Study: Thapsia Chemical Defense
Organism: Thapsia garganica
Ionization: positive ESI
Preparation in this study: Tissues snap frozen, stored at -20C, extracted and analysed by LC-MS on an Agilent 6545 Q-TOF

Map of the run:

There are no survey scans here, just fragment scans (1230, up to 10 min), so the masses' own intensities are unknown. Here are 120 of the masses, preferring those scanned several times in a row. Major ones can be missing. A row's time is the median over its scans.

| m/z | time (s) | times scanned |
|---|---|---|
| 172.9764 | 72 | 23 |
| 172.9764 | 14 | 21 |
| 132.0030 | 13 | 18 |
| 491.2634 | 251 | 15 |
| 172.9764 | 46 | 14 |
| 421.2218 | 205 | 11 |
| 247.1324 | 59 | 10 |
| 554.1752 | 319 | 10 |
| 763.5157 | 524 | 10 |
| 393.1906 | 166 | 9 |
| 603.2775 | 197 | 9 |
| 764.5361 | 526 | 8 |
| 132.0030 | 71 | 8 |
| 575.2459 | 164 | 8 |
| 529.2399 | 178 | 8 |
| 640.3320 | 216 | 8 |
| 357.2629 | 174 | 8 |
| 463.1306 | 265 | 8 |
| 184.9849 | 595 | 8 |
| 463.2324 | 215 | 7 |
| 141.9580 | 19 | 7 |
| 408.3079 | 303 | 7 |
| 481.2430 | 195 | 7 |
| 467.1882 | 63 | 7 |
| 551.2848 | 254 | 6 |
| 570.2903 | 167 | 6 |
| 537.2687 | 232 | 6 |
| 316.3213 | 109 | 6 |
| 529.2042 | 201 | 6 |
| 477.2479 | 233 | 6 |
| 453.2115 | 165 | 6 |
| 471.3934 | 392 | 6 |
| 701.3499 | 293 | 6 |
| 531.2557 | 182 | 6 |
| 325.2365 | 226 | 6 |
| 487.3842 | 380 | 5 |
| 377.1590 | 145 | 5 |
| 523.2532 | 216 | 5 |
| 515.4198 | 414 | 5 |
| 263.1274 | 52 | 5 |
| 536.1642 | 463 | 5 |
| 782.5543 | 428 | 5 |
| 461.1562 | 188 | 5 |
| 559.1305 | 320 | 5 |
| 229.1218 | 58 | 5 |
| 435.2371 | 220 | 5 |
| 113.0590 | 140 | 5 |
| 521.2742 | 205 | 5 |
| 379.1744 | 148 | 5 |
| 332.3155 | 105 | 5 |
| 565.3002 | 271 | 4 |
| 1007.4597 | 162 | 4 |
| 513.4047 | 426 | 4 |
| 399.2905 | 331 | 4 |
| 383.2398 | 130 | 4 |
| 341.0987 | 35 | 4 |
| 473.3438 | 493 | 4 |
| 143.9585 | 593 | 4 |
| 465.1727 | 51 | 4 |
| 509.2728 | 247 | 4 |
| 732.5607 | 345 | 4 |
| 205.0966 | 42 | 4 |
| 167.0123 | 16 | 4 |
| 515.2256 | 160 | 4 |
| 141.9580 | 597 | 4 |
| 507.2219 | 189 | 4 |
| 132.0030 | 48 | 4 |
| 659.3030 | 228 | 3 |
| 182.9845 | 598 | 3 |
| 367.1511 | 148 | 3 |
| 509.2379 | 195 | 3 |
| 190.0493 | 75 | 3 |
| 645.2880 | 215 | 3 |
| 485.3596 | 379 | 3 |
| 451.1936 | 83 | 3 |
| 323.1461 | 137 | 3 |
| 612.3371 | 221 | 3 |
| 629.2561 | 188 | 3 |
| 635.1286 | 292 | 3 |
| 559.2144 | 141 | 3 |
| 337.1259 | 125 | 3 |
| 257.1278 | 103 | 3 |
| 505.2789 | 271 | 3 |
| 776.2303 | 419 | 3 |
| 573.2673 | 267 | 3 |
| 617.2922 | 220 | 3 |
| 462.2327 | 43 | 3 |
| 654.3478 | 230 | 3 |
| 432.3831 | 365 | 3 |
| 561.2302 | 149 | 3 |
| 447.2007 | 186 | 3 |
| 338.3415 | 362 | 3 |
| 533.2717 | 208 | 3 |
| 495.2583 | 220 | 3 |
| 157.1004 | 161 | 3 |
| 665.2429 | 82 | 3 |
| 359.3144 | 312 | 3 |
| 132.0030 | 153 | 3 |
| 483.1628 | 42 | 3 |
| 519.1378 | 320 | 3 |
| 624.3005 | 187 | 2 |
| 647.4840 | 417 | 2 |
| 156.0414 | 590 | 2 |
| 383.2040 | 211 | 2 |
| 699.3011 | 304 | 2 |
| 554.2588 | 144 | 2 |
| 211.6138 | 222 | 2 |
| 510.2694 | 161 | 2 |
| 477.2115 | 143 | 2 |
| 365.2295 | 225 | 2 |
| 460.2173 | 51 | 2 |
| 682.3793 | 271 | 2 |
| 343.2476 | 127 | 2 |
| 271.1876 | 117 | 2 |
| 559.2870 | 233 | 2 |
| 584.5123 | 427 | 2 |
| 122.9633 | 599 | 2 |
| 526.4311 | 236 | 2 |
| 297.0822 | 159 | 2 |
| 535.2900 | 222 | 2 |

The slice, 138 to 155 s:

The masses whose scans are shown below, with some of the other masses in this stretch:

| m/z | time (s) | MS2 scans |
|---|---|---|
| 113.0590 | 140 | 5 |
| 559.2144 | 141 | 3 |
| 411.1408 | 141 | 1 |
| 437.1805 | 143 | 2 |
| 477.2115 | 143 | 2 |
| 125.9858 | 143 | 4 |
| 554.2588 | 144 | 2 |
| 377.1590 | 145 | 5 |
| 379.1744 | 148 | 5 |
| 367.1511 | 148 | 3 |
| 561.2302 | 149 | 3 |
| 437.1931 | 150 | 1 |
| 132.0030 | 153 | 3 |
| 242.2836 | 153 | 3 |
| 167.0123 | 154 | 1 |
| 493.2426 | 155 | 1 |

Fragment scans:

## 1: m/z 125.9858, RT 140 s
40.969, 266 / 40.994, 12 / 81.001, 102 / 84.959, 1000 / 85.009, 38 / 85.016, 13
Reads as inorganic or metal-containing ion. Estimated probability 0.80.

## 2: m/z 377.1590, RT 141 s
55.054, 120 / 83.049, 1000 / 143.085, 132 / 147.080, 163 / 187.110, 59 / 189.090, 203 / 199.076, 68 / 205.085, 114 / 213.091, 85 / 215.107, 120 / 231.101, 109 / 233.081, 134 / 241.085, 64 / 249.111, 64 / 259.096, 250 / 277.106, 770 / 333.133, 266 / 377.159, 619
Ion formula C20H25O7+; adduct and structure open. Estimated probability 1.00.
Assigned peaks: 55.054 C4H7+ | 83.049 C5H7O+ | 143.085 C11H11+ | 147.080 C10H11O+ | 187.110 C13H15O+ | 189.090 C12H13O2+ | 199.076 C13H11O2+ | 205.085 C12H13O3+ | 213.091 C14H13O2+ | 215.107 C14H15O2+ | 231.101 C14H15O3+ | 233.081 C13H13O4+ | 241.085 C15H13O3+ | 249.111 C14H17O4+ | 259.096 C15H15O4+ | 277.106 C15H17O5+ | 333.133 C18H21O6+ (loss of C2H4O) | 377.159 C20H25O7+ precursor

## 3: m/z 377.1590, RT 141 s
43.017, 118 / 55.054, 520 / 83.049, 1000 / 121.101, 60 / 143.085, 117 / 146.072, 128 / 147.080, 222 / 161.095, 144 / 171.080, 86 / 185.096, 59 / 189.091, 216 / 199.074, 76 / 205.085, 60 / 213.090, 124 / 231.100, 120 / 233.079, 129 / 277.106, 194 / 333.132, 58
Ion formula C20H25O7+; adduct and structure open. Estimated probability 0.98.
Assigned peaks: 43.017 C2H3O+ | 55.054 C4H7+ | 83.049 C5H7O+ | 121.101 C9H13+ | 143.085 C11H11+ | 146.072 C10H10O+• | 147.080 C10H11O+ | 161.095 C11H13O+ | 171.080 C12H11O+ | 185.096 C13H13O+ | 189.091 C12H13O2+ | 199.074 C13H11O2+ | 205.085 C12H13O3+ | 213.090 C14H13O2+ | 231.100 C14H15O3+ | 233.079 C13H13O4+ | 277.106 C15H17O5+ | 333.132 C18H21O6+ (loss of C2H4O)

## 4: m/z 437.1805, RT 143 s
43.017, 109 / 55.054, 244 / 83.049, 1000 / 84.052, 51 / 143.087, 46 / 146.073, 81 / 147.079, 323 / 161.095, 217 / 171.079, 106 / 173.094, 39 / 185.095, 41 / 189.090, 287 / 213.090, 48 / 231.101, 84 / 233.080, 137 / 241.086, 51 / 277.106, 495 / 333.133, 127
By mass alone: 55.054 C4H7+, 43.017 C2H3O+. Candidate ion formulas, none certain: C22H29O9+ 0.44; C23H25N4O5+ 0.27.

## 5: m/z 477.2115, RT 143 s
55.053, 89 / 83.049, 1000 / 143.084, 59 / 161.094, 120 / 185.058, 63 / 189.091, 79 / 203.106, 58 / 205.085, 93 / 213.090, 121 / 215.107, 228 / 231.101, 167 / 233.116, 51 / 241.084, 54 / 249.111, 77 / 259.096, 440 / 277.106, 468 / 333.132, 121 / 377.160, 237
Ion C25H33O9+, likely [M+H]+ of C25H32O9; structure open. Estimated probability 0.94.
Assigned peaks: 55.053 C4H7+ | 83.049 C5H7O+ | 143.084 C11H11+ | 189.091 C12H13O2+ | 203.106 C13H15O2+ | 205.085 C12H13O3+ | 213.090 C14H13O2+ | 215.107 C14H15O2+ | 231.101 C14H15O3+ | 233.116 C14H17O3+ | 241.084 C15H13O3+ | 249.111 C14H17O4+ | 259.096 C15H15O4+ | 277.106 C15H17O5+ | 333.132 C18H21O6+ | 377.160 C20H25O7+

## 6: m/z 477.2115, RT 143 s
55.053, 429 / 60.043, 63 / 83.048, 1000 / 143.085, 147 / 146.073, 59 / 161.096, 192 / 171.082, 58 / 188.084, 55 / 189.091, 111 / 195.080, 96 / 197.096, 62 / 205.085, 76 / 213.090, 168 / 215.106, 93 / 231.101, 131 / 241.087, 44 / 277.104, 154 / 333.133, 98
Ion C25H33O9+, likely [M+H]+ of C25H32O9; structure open. Estimated probability 0.92.
Assigned peaks: 55.053 C4H7+ | 83.048 C5H7O+ | 143.085 C11H11+ | 161.096 C11H13O+ | 189.091 C12H13O2+ | 195.080 C14H11O+ | 197.096 C14H13O+ | 205.085 C12H13O3+ | 213.090 C14H13O2+ | 215.106 C14H15O2+ | 231.101 C14H15O3+ | 333.133 C18H21O6+

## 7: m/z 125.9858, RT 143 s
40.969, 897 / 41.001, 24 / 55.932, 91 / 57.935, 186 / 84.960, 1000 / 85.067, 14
Reads as inorganic or metal-containing ion. This scan alone may not settle the call. Estimated probability 0.73.

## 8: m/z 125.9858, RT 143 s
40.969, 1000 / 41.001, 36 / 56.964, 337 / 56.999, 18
Reads as inorganic or metal-containing ion. Estimated probability 0.80.

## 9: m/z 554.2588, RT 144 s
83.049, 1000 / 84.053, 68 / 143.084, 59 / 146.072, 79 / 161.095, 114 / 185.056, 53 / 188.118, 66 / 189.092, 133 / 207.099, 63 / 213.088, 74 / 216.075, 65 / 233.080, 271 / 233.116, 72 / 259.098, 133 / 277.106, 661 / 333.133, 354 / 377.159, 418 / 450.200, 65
Ion C27H40NO11+, likely [M+NH4]+ of C27H36O11; structure open. Estimated probability 0.78.
Assigned peaks: 83.049 C5H7O+ | 143.084 C11H11+ | 161.095 C11H13O+ | 189.092 C12H13O2+ | 233.080 C13H13O4+ | 233.116 C14H17O3+ | 259.098 C18H13NO+• | 277.106 C15H17O5+ | 333.133 C18H21O6+ | 377.159 C20H25O7+

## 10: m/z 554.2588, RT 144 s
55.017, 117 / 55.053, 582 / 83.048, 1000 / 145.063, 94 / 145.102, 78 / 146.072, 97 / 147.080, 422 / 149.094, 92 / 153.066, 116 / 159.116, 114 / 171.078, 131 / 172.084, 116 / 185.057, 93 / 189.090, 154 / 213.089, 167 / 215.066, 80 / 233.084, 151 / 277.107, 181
Best ion formula, uncertain: C27H40NO11+. Estimated probability 0.59.
Assigned peaks: 55.017 C3H3O+ | 55.053 C4H7+ | 83.048 C5H7O+ | 145.102 C11H13+ | 147.080 C10H11O+ | 159.116 C12H15+ | 189.090 C12H13O2+ | 213.089 C14H13O2+ | 233.084 C16H11NO+• | 277.107 C15H17O5+

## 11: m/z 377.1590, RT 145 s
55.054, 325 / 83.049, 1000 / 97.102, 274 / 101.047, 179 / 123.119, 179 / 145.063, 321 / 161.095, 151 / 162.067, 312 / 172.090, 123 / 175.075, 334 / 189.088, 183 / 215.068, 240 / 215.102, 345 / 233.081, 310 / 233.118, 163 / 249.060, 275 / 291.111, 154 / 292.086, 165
Ion C20H25O7+, likely [M+H]+ of C20H24O7; structure open. Estimated probability 0.85.
Candidates for C20H24O7 [M+H]+, with the chance of each: Eupatundin, C=C1C(=O)OC2C1C(OC(=O)C(C)=CC)CC(=C)C1C(O)C3OC3(C)C21O, p=0.20 | alpha-Peroxyachifolid, C=C1C(=O)OC2C1CC(O)C(C)(OC(=O)C(C)=CC)C13C=CC(C)(OO1)C23, p=0.14 | C=C1C(=O)OC2C1CC(OC(=O)C(C)=CC)C(C)(O)C13OC1C1OC1(C)C23, p=0.11 | not listed, p=0.55
Assigned peaks: 55.054 C4H7+ | 83.049 C5H7O+ | 97.102 C7H13+ | 145.063 C10H9O+ | 161.095 C11H13O+ | 162.067 C10H10O2+• | 175.075 C11H11O2+ | 233.081 C13H13O4+ | 233.118 C14H17O3+

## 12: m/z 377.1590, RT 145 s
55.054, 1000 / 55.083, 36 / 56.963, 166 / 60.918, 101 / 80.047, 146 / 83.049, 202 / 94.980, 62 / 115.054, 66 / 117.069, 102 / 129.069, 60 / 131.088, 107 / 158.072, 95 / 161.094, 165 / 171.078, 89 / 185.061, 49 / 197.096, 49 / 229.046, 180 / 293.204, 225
Ion C20H25O7+, likely [M+H]+ of C20H24O7; structure open. Estimated probability 0.77.
Candidates for C20H24O7 [M+H]+, with the chance of each: C=C1C(=O)CC2OC2(C)CC2OC(=O)C(=C)C2C(O)C1OC(=O)C(C)=CC, p=0.11 | C=C1CC(=O)C2OC2(C)CC2OC(=O)C(=C)C2C(O)C1OC(=O)C(C)=CC, p=0.06 | not listed, p=0.83
Assigned peaks: 55.054 C4H7+ | 83.049 C5H7O+ | 115.054 C9H7+ | 117.069 C9H9+ | 129.069 C10H9+ | 197.096 C14H13O+

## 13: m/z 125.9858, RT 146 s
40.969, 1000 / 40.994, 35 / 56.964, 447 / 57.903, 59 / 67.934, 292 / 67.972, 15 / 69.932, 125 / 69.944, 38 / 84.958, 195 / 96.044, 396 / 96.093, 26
Reads as inorganic or metal-containing ion. Estimated probability 0.80.

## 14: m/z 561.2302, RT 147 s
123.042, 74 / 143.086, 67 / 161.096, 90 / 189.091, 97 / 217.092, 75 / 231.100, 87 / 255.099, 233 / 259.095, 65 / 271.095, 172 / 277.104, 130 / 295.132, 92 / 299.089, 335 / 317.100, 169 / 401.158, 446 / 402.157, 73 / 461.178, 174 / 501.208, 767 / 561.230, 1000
Ion C27H38NaO11+, likely [M+Na]+ of C27H38O11; structure open. Estimated probability 0.96.
Candidates for C27H38O11 [M+Na]+, with the chance of each: CC=C(C)C(=O)OC1C(C)=C2C(C1OC(=O)CC(C)C)C(C)(OC(C)=O)CC(O)C1(O)C2OC(=O)C1(C)O, p=0.18 | not listed, p=0.82
Assigned peaks: 123.042 C5H8NaO2+ | 143.086 C11H11+ | 161.096 C11H13O+ | 189.091 C12H13O2+ | 259.095 C15H15O4+ | 277.104 C13H18NaO5+ | 295.132 C19H19O3+ | 501.208 C25H34NaO9+ (loss of C2H4O2) | 561.230 C27H38NaO11+ precursor

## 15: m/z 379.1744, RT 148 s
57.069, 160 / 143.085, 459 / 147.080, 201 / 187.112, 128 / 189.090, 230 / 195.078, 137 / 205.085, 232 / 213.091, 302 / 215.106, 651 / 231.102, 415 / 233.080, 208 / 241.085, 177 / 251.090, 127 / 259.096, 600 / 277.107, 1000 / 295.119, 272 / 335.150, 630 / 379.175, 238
Ion C20H27O7+, likely [M+H]+ of C20H26O7; structure open. Estimated probability 0.97.
Assigned peaks: 57.069 C4H9+ | 143.085 C11H11+ | 147.080 C10H11O+ | 187.112 C13H15O+ | 189.090 C12H13O2+ | 205.085 C12H13O3+ | 213.091 C14H13O2+ | 215.106 C14H15O2+ | 231.102 C14H15O3+ | 233.080 C13H13O4+ | 251.090 C13H15O5+ | 259.096 C15H15O4+ | 277.107 C15H17O5+ | 295.119 C15H19O6+ (loss of C5H8O) | 335.150 C18H23O6+ (loss of C2H4O) | 379.175 C20H27O7+ precursor

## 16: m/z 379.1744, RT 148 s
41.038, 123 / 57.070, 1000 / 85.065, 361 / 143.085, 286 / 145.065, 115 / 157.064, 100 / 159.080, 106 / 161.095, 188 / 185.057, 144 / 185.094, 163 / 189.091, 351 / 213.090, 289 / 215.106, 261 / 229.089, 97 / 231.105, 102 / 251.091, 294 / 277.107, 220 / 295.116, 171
Ion C20H27O7+, likely [M+H]+ of C20H26O7; structure open. Estimated probability 0.98.
Assigned peaks: 41.038 C3H5+ | 57.070 C4H9+ | 85.065 C5H9O+ | 143.085 C11H11+ | 145.065 C10H9O+ | 157.064 C11H9O+ | 159.080 C11H11O+ | 161.095 C11H13O+ | 185.094 C13H13O+ | 189.091 C12H13O2+ | 213.090 C14H13O2+ | 215.106 C14H15O2+ | 251.091 C13H15O5+ | 277.107 C15H17O5+ | 295.116 C15H19O6+ (loss of C5H8O)

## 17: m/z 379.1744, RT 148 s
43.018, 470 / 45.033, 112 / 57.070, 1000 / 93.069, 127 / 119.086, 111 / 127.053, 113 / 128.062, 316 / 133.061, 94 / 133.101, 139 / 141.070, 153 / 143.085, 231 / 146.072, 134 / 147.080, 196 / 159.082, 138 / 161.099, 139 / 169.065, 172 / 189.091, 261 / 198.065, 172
Ion C20H27O7+, likely [M+H]+ of C20H26O7; structure open. Estimated probability 0.95.
Assigned peaks: 43.018 C2H3O+ | 45.033 C2H5O+ | 57.070 C4H9+ | 93.069 C7H9+ | 119.086 C9H11+ | 127.053 C10H7+ | 128.062 C10H8+• | 133.101 C10H13+ | 141.070 C11H9+ | 143.085 C11H11+ | 146.072 C10H10O+• | 147.080 C10H11O+ | 169.065 C12H9O+ | 189.091 C12H13O2+

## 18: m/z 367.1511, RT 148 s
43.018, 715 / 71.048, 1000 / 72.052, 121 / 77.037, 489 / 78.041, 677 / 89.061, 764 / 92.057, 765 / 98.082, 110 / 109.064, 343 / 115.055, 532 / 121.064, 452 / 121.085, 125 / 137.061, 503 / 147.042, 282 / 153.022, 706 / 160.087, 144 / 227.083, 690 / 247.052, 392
Best ion formula, uncertain: C20H24NaO5+. This scan alone may not settle the call.

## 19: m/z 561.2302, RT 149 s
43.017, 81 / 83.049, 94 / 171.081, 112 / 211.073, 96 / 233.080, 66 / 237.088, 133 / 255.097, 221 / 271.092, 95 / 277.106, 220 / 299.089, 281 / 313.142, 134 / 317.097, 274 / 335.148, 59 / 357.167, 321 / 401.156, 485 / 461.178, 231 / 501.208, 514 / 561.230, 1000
Ion C27H38NaO11+, likely [M+Na]+ of C27H38O11; structure open. Estimated probability 0.97.
Candidates for C27H38O11 [M+Na]+, with the chance of each: CC=C(C)C(=O)OC1C(C)=C2C(C1OC(=O)CC(C)C)C(C)(OC(C)=O)CC(O)C1(O)C2OC(=O)C1(C)O, p=0.18 | not listed, p=0.82
Assigned peaks: 43.017 C2H3O+ | 83.049 C5H7O+ | 171.081 C12H11O+ | 233.080 C13H13O4+ | 237.088 C14H14NaO2+ | 255.097 C14H16NaO3+ | 271.092 C14H16NaO4+ | 317.097 C15H18NaO6+ | 501.208 C25H34NaO9+ (loss of C2H4O2) | 561.230 C27H38NaO11+ precursor

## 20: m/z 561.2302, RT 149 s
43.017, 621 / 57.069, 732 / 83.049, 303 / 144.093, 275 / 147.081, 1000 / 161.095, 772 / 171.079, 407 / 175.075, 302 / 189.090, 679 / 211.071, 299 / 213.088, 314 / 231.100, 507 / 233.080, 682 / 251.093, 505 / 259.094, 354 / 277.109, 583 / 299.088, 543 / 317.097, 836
Best ion formula, uncertain: C29H37O11+. This scan alone may not settle the call. Estimated probability 0.74.
Assigned peaks: 43.017 C2H3O+ | 57.069 C4H9+ | 83.049 C5H7O+ | 144.093 C11H12+• | 147.081 C10H11O+ | 161.095 C11H13O+ | 171.079 C12H11O+ | 175.075 C11H11O2+ | 189.090 C12H13O2+ | 231.100 C14H15O3+ | 233.080 C13H13O4+ | 259.094 C15H15O4+ | 299.088 C17H15O5+

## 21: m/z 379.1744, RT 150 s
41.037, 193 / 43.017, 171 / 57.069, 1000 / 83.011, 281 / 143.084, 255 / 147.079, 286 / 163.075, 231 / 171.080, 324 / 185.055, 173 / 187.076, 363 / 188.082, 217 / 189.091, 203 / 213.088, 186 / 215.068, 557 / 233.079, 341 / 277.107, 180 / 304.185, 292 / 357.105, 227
Ion C20H27O7+, likely [M+H]+ of C20H26O7; structure open. Estimated probability 0.98.
Candidates for C20H26O7 [M+H]+, with the chance of each: C=C1C(=O)OC2C1CC(=O)C(C)C(O)(C(=O)C=CC)C2OC(=O)C(C)CC, p=0.20 | not listed, p=0.80
Assigned peaks: 41.037 C3H5+ | 43.017 C2H3O+ | 57.069 C4H9+ | 143.084 C11H11+ | 147.079 C10H11O+ | 163.075 C10H11O2+ | 171.080 C12H11O+ | 187.076 C12H11O2+ | 188.082 C12H12O2+• | 189.091 C12H13O2+ | 233.079 C13H13O4+ | 277.107 C15H17O5+

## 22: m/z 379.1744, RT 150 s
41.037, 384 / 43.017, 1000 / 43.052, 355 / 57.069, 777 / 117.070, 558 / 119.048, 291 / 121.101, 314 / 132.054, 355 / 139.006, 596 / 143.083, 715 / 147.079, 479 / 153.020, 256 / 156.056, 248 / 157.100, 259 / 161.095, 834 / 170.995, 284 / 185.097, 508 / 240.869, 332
Ion C20H27O7+, likely [M+H]+ of C20H26O7; structure open. Estimated probability 0.81.
Assigned peaks: 43.017 C2H3O+ | 57.069 C4H9+ | 117.070 C9H9+ | 119.048 C8H7O+ | 121.101 C9H13+ | 147.079 C10H11O+ | 156.056 C11H8O+• | 157.100 C12H13+ | 161.095 C11H13O+

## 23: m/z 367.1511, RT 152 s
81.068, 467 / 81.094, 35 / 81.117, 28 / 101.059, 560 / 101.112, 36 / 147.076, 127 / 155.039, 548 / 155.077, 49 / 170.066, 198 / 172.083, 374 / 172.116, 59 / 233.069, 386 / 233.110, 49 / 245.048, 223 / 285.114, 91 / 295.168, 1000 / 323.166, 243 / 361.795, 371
Best ion formula, uncertain: C20H24NaO5+.

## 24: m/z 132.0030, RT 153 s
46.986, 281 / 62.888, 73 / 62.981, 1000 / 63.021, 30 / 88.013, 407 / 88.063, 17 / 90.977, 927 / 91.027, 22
Reads as inorganic or metal-containing ion. Estimated probability 0.80.

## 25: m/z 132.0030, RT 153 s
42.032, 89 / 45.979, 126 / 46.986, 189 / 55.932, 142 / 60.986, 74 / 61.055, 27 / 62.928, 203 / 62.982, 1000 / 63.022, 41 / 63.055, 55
Reads as inorganic or metal-containing ion. Estimated probability 0.80.

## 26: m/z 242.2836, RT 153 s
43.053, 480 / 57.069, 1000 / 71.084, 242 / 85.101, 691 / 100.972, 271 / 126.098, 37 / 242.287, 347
Ion formula C16H36N+; adduct and structure open. Estimated probability 1.00.
Assigned peaks: 43.053 C3H7+ | 57.069 C4H9+ | 71.084 C5H11+ | 85.101 C6H13+

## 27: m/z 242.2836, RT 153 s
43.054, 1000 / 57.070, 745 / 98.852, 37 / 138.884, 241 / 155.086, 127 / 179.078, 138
Ion formula C16H36N+; adduct and structure open. Estimated probability 1.00. Class: Organonitrogen compounds.
Assigned peaks: 43.054 C3H7+ | 57.070 C4H9+

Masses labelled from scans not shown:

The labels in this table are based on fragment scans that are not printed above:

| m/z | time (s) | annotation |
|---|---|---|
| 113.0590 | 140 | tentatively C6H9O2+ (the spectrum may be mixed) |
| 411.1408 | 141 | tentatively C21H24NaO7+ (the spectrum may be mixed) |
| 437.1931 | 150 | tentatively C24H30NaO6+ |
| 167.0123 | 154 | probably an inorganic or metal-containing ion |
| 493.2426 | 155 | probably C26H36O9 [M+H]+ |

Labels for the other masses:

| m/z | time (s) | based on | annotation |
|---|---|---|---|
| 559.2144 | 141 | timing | probably [M+Na]+ of the molecule that gives 554.2588 (C27H36O11) |
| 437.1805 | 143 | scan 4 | unassigned |
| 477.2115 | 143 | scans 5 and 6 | probably C25H32O9 [M+H]+ |
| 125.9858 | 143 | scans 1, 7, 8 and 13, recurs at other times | probably an inorganic or metal-containing ion (perhaps background, or a peak's tail) |
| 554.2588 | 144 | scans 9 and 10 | probably C27H36O11 [M+NH4]+ |
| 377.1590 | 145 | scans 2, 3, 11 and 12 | probably C20H24O7 [M+H]+ |
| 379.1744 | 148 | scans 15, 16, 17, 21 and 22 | probably C20H26O7 [M+H]+ |
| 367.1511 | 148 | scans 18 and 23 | tentatively C20H24NaO5+ |
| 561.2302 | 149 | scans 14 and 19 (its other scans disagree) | probably C27H38O11 [M+Na]+ |
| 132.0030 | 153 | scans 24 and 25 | probably an inorganic or metal-containing ion |
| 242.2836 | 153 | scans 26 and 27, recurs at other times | C16H36N+ (perhaps background, or a peak's tail) |

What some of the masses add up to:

- At 144 s, 2 masses probably come from one molecule, C27H36O11: 554.2588 [M+NH4]+ and 559.2144 [M+Na]+.